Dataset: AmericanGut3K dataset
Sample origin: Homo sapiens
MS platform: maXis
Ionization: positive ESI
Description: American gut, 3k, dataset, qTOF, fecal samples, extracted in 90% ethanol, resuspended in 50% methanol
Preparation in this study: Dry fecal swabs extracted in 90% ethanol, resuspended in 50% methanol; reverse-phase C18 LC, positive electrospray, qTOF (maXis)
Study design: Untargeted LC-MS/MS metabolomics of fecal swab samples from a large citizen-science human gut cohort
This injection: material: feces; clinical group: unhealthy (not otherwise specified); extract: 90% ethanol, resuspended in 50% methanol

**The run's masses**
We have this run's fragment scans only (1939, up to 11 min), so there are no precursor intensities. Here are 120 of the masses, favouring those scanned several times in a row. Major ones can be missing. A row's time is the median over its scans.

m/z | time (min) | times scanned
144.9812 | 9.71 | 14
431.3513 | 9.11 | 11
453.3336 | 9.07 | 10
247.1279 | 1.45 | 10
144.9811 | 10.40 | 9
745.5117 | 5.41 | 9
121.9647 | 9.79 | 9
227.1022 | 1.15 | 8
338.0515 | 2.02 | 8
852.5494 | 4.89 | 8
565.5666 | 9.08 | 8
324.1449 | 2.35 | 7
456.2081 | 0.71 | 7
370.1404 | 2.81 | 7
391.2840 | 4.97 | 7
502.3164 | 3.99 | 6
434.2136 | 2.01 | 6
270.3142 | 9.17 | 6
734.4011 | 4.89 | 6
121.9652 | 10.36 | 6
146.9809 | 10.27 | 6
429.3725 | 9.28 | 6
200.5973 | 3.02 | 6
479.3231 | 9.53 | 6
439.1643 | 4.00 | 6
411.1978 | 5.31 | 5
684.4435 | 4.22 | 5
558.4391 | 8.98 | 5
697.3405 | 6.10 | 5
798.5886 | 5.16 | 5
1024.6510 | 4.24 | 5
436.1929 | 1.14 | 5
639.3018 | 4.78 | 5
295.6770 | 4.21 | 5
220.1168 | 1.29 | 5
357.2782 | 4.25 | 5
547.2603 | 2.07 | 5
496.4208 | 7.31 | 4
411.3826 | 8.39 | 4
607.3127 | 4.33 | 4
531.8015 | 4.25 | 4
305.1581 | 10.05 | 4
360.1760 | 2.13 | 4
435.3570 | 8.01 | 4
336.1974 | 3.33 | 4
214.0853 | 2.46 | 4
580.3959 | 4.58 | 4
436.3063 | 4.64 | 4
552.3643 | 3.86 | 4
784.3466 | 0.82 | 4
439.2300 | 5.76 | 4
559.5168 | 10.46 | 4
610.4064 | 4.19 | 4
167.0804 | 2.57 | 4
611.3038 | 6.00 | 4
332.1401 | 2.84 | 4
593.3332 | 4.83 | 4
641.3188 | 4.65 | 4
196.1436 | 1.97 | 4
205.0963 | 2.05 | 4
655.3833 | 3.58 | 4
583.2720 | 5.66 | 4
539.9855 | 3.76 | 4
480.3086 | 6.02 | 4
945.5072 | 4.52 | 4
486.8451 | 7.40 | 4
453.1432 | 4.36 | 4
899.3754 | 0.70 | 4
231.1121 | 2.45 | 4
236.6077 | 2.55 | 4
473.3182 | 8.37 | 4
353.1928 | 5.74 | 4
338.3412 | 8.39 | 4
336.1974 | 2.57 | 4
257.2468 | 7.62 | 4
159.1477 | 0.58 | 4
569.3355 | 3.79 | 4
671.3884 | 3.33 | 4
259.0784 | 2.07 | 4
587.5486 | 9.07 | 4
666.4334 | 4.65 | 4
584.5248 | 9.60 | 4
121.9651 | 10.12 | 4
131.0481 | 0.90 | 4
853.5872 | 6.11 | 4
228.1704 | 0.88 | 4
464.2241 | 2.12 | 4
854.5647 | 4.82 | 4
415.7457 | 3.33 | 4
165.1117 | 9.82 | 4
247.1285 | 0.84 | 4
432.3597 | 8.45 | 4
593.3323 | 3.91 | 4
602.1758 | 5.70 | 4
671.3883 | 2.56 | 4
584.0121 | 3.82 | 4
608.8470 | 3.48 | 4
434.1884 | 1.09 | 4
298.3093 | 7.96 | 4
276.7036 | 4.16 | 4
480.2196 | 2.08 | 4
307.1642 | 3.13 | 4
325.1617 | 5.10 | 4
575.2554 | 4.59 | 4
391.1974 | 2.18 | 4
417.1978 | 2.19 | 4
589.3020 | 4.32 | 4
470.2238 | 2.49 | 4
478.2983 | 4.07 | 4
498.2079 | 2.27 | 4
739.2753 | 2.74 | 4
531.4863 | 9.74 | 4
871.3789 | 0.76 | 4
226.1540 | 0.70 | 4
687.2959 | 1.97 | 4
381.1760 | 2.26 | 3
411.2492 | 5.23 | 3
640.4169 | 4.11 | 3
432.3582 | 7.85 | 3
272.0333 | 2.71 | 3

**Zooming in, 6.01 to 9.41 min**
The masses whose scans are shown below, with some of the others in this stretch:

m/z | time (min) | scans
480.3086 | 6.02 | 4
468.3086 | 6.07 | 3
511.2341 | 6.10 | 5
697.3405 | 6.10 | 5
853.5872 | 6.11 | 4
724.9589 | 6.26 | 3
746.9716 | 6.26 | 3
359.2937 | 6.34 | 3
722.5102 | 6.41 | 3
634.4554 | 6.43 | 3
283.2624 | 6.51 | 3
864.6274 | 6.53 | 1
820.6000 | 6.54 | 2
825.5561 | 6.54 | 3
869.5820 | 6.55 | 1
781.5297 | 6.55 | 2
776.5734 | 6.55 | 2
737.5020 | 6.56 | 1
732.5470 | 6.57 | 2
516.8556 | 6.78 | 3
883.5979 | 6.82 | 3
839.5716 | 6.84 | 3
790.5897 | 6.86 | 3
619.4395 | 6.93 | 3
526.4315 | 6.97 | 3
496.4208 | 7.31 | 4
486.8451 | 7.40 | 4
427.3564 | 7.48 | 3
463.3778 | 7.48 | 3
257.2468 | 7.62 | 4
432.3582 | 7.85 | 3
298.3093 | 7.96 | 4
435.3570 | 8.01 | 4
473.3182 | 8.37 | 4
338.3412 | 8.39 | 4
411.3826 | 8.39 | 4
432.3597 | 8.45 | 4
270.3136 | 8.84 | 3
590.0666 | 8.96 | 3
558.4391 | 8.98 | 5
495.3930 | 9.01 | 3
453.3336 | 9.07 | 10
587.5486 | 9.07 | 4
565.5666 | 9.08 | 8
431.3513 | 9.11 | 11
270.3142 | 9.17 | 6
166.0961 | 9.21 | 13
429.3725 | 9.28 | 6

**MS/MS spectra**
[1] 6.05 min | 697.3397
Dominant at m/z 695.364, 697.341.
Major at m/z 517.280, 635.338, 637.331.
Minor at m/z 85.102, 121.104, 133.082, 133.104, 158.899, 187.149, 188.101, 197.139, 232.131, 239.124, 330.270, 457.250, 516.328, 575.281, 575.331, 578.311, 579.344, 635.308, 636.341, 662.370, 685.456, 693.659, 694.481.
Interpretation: Ion formula probably C33H54NaO14+. A better scan would help confirm this.

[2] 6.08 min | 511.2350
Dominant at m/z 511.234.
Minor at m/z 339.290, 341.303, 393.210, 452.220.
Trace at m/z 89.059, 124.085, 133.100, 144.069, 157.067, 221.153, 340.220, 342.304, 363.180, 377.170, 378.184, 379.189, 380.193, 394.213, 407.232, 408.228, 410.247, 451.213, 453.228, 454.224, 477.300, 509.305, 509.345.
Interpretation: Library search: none. No confident formula. Mass differences fit C2H4O2 to 451.213, C5H8O4 to 379.189. Low-mass fragments fit 89.059 C4H9O2+.

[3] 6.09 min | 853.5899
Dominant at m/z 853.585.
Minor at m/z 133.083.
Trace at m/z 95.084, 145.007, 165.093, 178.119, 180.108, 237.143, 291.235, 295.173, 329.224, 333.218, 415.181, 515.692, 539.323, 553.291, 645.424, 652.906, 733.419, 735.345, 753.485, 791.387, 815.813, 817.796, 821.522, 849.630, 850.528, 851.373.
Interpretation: Ion formula probably C42H86NaO15+. Another ion of the same compound would help confirm this.

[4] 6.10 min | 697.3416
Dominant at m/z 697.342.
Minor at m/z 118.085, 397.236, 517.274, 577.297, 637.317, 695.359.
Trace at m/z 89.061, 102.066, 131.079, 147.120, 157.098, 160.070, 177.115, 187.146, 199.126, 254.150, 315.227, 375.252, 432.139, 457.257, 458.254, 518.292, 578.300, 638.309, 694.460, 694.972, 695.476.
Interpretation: Ion formula probably C33H54NaO14+. A better scan would help confirm this. Confidence 0.80.
Annotated peaks:
- m/z 89.061 C4H9O2+
- m/z 375.252 C23H35O4+
- m/z 397.236 C23H34NaO4+
- m/z 457.257 C25H38NaO6+
- m/z 517.274 C27H42NaO8+ (loss of C6H12O6)
- m/z 637.317 C31H50NaO12+ (loss of C2H4O2)
- m/z 697.342 precursor

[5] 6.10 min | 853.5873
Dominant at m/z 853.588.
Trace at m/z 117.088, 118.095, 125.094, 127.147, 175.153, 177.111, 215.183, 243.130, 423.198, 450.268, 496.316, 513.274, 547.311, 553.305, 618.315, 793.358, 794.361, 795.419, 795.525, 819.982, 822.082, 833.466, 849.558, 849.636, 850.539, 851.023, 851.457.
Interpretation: Ion formula probably C42H86NaO15+. Another ion of the same compound would help confirm this.

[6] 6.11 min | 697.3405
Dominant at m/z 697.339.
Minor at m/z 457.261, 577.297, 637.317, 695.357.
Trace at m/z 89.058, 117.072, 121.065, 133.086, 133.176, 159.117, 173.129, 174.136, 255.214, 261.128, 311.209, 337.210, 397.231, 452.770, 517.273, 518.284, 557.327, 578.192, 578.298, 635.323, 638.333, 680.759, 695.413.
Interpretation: Ion formula probably C33H54NaO14+. A better scan would help confirm this. Confidence 0.80.
Annotated peaks:
- m/z 89.058 C4H9O2+
- m/z 121.065 C8H9O+
- m/z 133.086 C6H13O3+
- m/z 159.117 C12H15+
- m/z 337.210 C21H30NaO2+
- m/z 397.231 C23H34NaO4+
- m/z 457.261 C20H41O11+
- m/z 517.273 C27H42NaO8+ (loss of C6H12O6)
- m/z 637.317 C31H50NaO12+ (loss of C2H4O2)
- m/z 697.339 precursor

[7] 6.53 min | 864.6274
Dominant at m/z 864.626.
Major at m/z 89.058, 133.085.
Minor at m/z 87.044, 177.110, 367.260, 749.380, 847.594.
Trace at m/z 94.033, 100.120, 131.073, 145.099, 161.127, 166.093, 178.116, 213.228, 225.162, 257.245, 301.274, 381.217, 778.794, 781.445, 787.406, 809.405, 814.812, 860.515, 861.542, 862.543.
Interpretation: C42H90NO16+; most likely C42H86O16 as [M+NH4]+. No structure assigned. Confidence 0.74.
Chance of each structure for C42H86O16 [M+NH4]+:
- CCCCCCCCCCCCOCCOCCOCCOCCOCCOCCOCCOCCOCCOCCOCCOCCOCCOCCOCCO (0.39)
- not listed (0.61)
Annotated peaks:
- m/z 87.044 C4H7O2+
- m/z 89.058 C4H9O2+
- m/z 133.085 C6H13O3+
- m/z 145.099 C11H13+
- m/z 177.110 C8H17O4+
- m/z 225.162 C17H21+
- m/z 257.245 C16H33O2+
- m/z 301.274 C18H37O3+
- m/z 367.260 C25H35O2+
- m/z 381.217 C28H29O+
- m/z 847.594 C42H87O16+ (loss of NH3)
- m/z 864.626 precursor

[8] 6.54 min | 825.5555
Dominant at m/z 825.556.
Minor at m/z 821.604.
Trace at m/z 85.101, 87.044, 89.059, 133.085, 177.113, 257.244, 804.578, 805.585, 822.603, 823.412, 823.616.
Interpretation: Ion formula probably C40H82NaO15+. Another ion of the same compound would help confirm this.

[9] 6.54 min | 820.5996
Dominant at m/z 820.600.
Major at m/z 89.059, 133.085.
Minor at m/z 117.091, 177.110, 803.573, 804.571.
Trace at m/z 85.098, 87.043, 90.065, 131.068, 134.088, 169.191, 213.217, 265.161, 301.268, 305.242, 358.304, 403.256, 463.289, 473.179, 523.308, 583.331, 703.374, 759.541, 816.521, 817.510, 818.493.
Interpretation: C40H86NO15+; most likely C40H82O15 as [M+NH4]+. No structure assigned. Confidence 0.81. Likely class: Organooxygen compounds.
Chance of each structure for C40H82O15 [M+NH4]+:
- CCCCCCCCCCCCOCCOCCOCCOCCOCCOCCOCCOCCOCCOCCOCCOCCOCCOCCO (0.44)
- not listed (0.56)
Annotated peaks:
- m/z 87.043 C4H7O2+
- m/z 89.059 C4H9O2+
- m/z 117.091 C6H13O2+
- m/z 131.068 C6H11O3+
- m/z 133.085 C6H13O3+
- m/z 177.110 C8H17O4+
- m/z 265.161 C12H25O6+
- m/z 759.541 C38H79O14+ (loss of C2H7NO)
- m/z 803.573 C40H83O15+ (loss of NH3)
- m/z 820.600 precursor

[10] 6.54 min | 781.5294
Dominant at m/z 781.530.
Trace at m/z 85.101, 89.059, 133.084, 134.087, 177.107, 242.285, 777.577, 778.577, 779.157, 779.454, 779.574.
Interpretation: Ion formula probably C38H78NaO14+. Another ion of the same compound would help confirm this.

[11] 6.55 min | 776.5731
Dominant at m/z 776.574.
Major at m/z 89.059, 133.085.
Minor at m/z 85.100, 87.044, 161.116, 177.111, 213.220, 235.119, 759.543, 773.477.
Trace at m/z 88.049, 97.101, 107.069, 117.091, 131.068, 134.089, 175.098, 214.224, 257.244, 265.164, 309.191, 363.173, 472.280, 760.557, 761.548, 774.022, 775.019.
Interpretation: Tentatively CCCCCCCCCCCCOCCOCCOCCOCCOCCOCCOCCOCCOCCOCCOCCOCCOCCO or a related isomer (C38H78O14, [M+NH4]+). Confidence 0.51. Likely class: Organooxygen compounds.
Chance of each structure for C38H78O14 [M+NH4]+:
- CCCCCCCCCCCCOCCOCCOCCOCCOCCOCCOCCOCCOCCOCCOCCOCCOCCO (0.37)
- not listed (0.63)
Annotated peaks:
- m/z 85.100 C6H13+
- m/z 87.044 C4H7O2+
- m/z 89.059 C4H9O2+
- m/z 97.101 C7H13+
- m/z 107.069 C4H11O3+
- m/z 117.091 C6H13O2+
- m/z 133.085 C6H13O3+
- m/z 161.116 C8H17O3+
- m/z 177.111 C8H17O4+
- m/z 213.220 C14H29O+
- m/z 257.244 C16H33O2+
- m/z 265.164 C12H25O6+
- m/z 759.543 C38H79O14+ (loss of NH3)
- m/z 776.574 precursor

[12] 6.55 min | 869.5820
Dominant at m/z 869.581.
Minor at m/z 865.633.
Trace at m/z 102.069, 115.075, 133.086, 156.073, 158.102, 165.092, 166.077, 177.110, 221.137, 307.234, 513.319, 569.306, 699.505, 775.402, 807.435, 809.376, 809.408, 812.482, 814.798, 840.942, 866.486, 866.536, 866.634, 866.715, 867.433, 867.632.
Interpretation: Comes out with scan 7, and the two masses fit one molecule, C42H86O16, as [M+NH4]+ there and [M+Na]+ here. The ion is then C42H86NaO16+.

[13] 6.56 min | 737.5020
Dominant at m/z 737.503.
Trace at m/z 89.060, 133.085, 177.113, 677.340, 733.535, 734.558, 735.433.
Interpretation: Ion formula probably C36H74NaO13+. Another ion of the same compound would help confirm this.

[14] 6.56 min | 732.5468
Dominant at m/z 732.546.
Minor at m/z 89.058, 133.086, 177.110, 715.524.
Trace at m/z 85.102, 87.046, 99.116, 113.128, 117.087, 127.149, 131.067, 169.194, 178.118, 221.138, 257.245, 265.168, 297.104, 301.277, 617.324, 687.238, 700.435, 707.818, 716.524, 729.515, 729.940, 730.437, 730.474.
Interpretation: Tentatively CCCCCCCCCCCCOCCOCCOCCOCCOCCOCCOCCOCCOCCOCCOCCOCCO or a related isomer (C36H74O13, [M+NH4]+). Confidence 0.52. Likely class: Organooxygen compounds.
Chance of each structure for C36H74O13 [M+NH4]+:
- CCCCCCCCCCCCOCCOCCOCCOCCOCCOCCOCCOCCOCCOCCOCCOCCO (0.42)
- not listed (0.58)
Annotated peaks:
- m/z 89.058 C4H9O2+
- m/z 99.116 C7H15+
- m/z 133.086 C6H13O3+
- m/z 169.194 C12H25+
- m/z 177.110 C8H17O4+
- m/z 221.138 C10H21O5+
- m/z 257.245 C16H33O2+
- m/z 732.546 precursor

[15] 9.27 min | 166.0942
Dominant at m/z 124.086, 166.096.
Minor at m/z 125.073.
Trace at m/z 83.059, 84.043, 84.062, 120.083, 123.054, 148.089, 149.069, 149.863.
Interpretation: C10H13O2+; most likely C10H12O2 as [M+H]+. No structure assigned. What was isolated is the M+1 isotope of that ion. Confidence 0.72.

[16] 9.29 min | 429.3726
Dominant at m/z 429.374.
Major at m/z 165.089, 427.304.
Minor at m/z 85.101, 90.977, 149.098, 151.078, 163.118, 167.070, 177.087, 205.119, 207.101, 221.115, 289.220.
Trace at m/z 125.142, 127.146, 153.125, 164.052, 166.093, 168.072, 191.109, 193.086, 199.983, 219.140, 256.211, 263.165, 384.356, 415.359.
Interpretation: Ion formula probably C29H49O2+.

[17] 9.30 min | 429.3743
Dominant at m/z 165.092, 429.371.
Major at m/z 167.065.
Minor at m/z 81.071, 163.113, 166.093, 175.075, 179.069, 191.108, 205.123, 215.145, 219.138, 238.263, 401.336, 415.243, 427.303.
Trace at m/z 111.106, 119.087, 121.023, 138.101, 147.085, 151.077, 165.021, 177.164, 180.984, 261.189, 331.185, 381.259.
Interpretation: Ion formula probably C29H49O2+.

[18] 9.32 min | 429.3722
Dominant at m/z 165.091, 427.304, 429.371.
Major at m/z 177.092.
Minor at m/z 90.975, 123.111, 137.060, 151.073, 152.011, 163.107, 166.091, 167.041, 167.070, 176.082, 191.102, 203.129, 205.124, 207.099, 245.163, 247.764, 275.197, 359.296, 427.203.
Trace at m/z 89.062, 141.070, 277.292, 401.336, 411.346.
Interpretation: Composition C29H49O2+; not identified further.

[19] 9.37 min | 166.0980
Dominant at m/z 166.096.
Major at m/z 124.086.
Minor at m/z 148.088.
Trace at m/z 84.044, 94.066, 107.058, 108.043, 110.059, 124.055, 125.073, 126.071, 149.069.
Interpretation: C8H12N3O+; most likely C8H11N3O as [M+H]+. No structure assigned. Confidence 0.82.
Chance of each structure for C8H11N3O [M+H]+:
- N-(2,4-diaminophenyl)acetamide, CC(=O)Nc1ccc(N)cc1N (0.06)
- CC(=O)Nc1ccc(C)c(N)n1 (in silico) (0.05)
- CC(=O)Nc1nc(N)ccc1C (in silico) (0.04)
- CC(=O)Nc1cc(C)cc(N)n1 (in silico) (0.04)
- not listed (0.81)
Annotated peaks:
- m/z 84.044 C4H6NO+ (loss of C4H6N2)
- m/z 107.058 C6H7N2+ (loss of C2H5NO)
- m/z 124.086 C6H10N3+ (loss of C2H2O)
- m/z 149.069 C8H9N2O+ (loss of NH3)
- m/z 166.096 precursor

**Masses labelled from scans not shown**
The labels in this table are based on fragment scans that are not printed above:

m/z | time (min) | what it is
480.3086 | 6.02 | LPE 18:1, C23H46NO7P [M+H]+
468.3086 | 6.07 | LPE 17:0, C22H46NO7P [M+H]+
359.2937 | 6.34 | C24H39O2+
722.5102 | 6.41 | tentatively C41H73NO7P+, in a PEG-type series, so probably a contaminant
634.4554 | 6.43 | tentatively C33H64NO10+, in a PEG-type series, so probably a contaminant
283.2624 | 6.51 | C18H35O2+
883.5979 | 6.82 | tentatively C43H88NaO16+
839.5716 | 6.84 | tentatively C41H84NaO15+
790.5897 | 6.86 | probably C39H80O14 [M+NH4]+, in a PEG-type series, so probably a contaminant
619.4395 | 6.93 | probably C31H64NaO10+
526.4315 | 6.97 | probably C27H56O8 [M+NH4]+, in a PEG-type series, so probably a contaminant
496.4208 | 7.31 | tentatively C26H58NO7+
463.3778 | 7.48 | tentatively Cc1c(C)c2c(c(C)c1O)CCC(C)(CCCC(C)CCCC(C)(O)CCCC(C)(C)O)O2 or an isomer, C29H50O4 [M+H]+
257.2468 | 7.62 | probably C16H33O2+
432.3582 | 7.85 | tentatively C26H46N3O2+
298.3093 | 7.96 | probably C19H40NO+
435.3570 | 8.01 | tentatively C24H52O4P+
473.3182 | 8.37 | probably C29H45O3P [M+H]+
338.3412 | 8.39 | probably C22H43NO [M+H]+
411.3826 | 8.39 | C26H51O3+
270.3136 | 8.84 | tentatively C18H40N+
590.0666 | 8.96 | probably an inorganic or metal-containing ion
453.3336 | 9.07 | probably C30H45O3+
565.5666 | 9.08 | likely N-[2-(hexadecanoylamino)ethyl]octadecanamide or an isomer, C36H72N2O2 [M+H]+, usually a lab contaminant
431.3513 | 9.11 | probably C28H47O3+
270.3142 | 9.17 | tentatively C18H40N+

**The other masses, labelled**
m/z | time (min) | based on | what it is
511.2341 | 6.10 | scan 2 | unassigned
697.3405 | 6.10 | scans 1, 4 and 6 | tentatively C33H54NaO14+
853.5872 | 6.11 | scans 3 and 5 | tentatively C42H86NaO15+
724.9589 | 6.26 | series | probably a PEG-type polymer or detergent, one of a series 44.026 Da apart in neutral mass
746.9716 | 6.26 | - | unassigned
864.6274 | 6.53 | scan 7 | probably C42H86O16 [M+NH4]+, in a PEG-type series, so probably a contaminant
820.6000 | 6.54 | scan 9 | probably C40H82O15 [M+NH4]+, in a PEG-type series, so probably a contaminant
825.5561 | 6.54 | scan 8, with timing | probably [M+Na]+ of the molecule that gives 820.6000 (C40H82O15), in a PEG-type series, so probably a contaminant
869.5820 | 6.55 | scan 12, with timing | probably [M+Na]+ of the molecule that gives 864.6274 (C42H86O16), in a PEG-type series, so probably a contaminant
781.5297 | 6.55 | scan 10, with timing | probably [M+Na]+ of the molecule that gives 776.5734 (C38H78O14), usually a lab contaminant
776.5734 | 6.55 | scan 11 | tentatively CCCCCCCCCCCCOCCOCCOCCOCCOCCOCCOCCOCCOCCOCCOCCOCCOCCO or an isomer, C38H78O14 [M+NH4]+, usually a lab contaminant
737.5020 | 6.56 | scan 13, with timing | probably [M+Na]+ of the molecule that gives 732.5470 (C36H74O13), usually a lab contaminant
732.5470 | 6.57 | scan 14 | tentatively CCCCCCCCCCCCOCCOCCOCCOCCOCCOCCOCCOCCOCCOCCOCCOCCO or an isomer, C36H74O13 [M+NH4]+, usually a lab contaminant
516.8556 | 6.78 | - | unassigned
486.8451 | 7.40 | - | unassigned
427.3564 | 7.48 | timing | probably [M+H-2H2O]+ of the molecule that gives 463.3778 (C29H50O4)
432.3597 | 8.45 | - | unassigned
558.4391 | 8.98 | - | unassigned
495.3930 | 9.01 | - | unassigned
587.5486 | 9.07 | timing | probably [M+Na]+ of the molecule that gives 565.5666 (likely N-[2-(hexadecanoylamino)ethyl]octadecanamide or an isomer), usually a lab contaminant
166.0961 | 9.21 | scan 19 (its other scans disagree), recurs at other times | probably C8H11N3O [M+H]+ (perhaps background, or a peak's tail)
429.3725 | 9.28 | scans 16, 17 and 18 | tentatively C29H49O2+

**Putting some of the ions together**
- At 6.53 min, 2 masses probably come from one molecule, C42H86O16, in a PEG-type series, so probably a contaminant: 864.6274 [M+NH4]+ and 869.5820 [M+Na]+.
- At 6.54 min, 2 masses probably come from one molecule, C40H82O15, in a PEG-type series, so probably a contaminant: 820.6000 [M+NH4]+ and 825.5561 [M+Na]+.
- At 6.55 min, 2 masses probably come from one molecule, tentatively CCCCCCCCCCCCOCCOCCOCCOCCOCCOCCOCCOCCOCCOCCOCCOCCOCCO or an isomer (C38H78O14), usually a lab contaminant: 776.5734 [M+NH4]+ and 781.5297 [M+Na]+.
- At 6.57 min, 2 masses probably come from one molecule, tentatively CCCCCCCCCCCCOCCOCCOCCOCCOCCOCCOCCOCCOCCOCCOCCOCCO or an isomer (C36H74O13), usually a lab contaminant: 732.5470 [M+NH4]+ and 737.5020 [M+Na]+.
- At 7.48 min, 2 masses probably come from one molecule, tentatively Cc1c(C)c2c(c(C)c1O)CCC(C)(CCCC(C)CCCC(C)(O)CCCC(C)(C)O)O2 or an isomer (C29H50O4): 463.3778 [M+H]+ and 427.3564 [M+H-2H2O]+.
- At 9.08 min, 2 masses probably come from one molecule, likely N-[2-(hexadecanoylamino)ethyl]octadecanamide or an isomer (C36H72N2O2), usually a lab contaminant: 565.5666 [M+H]+ and 587.5486 [M+Na]+.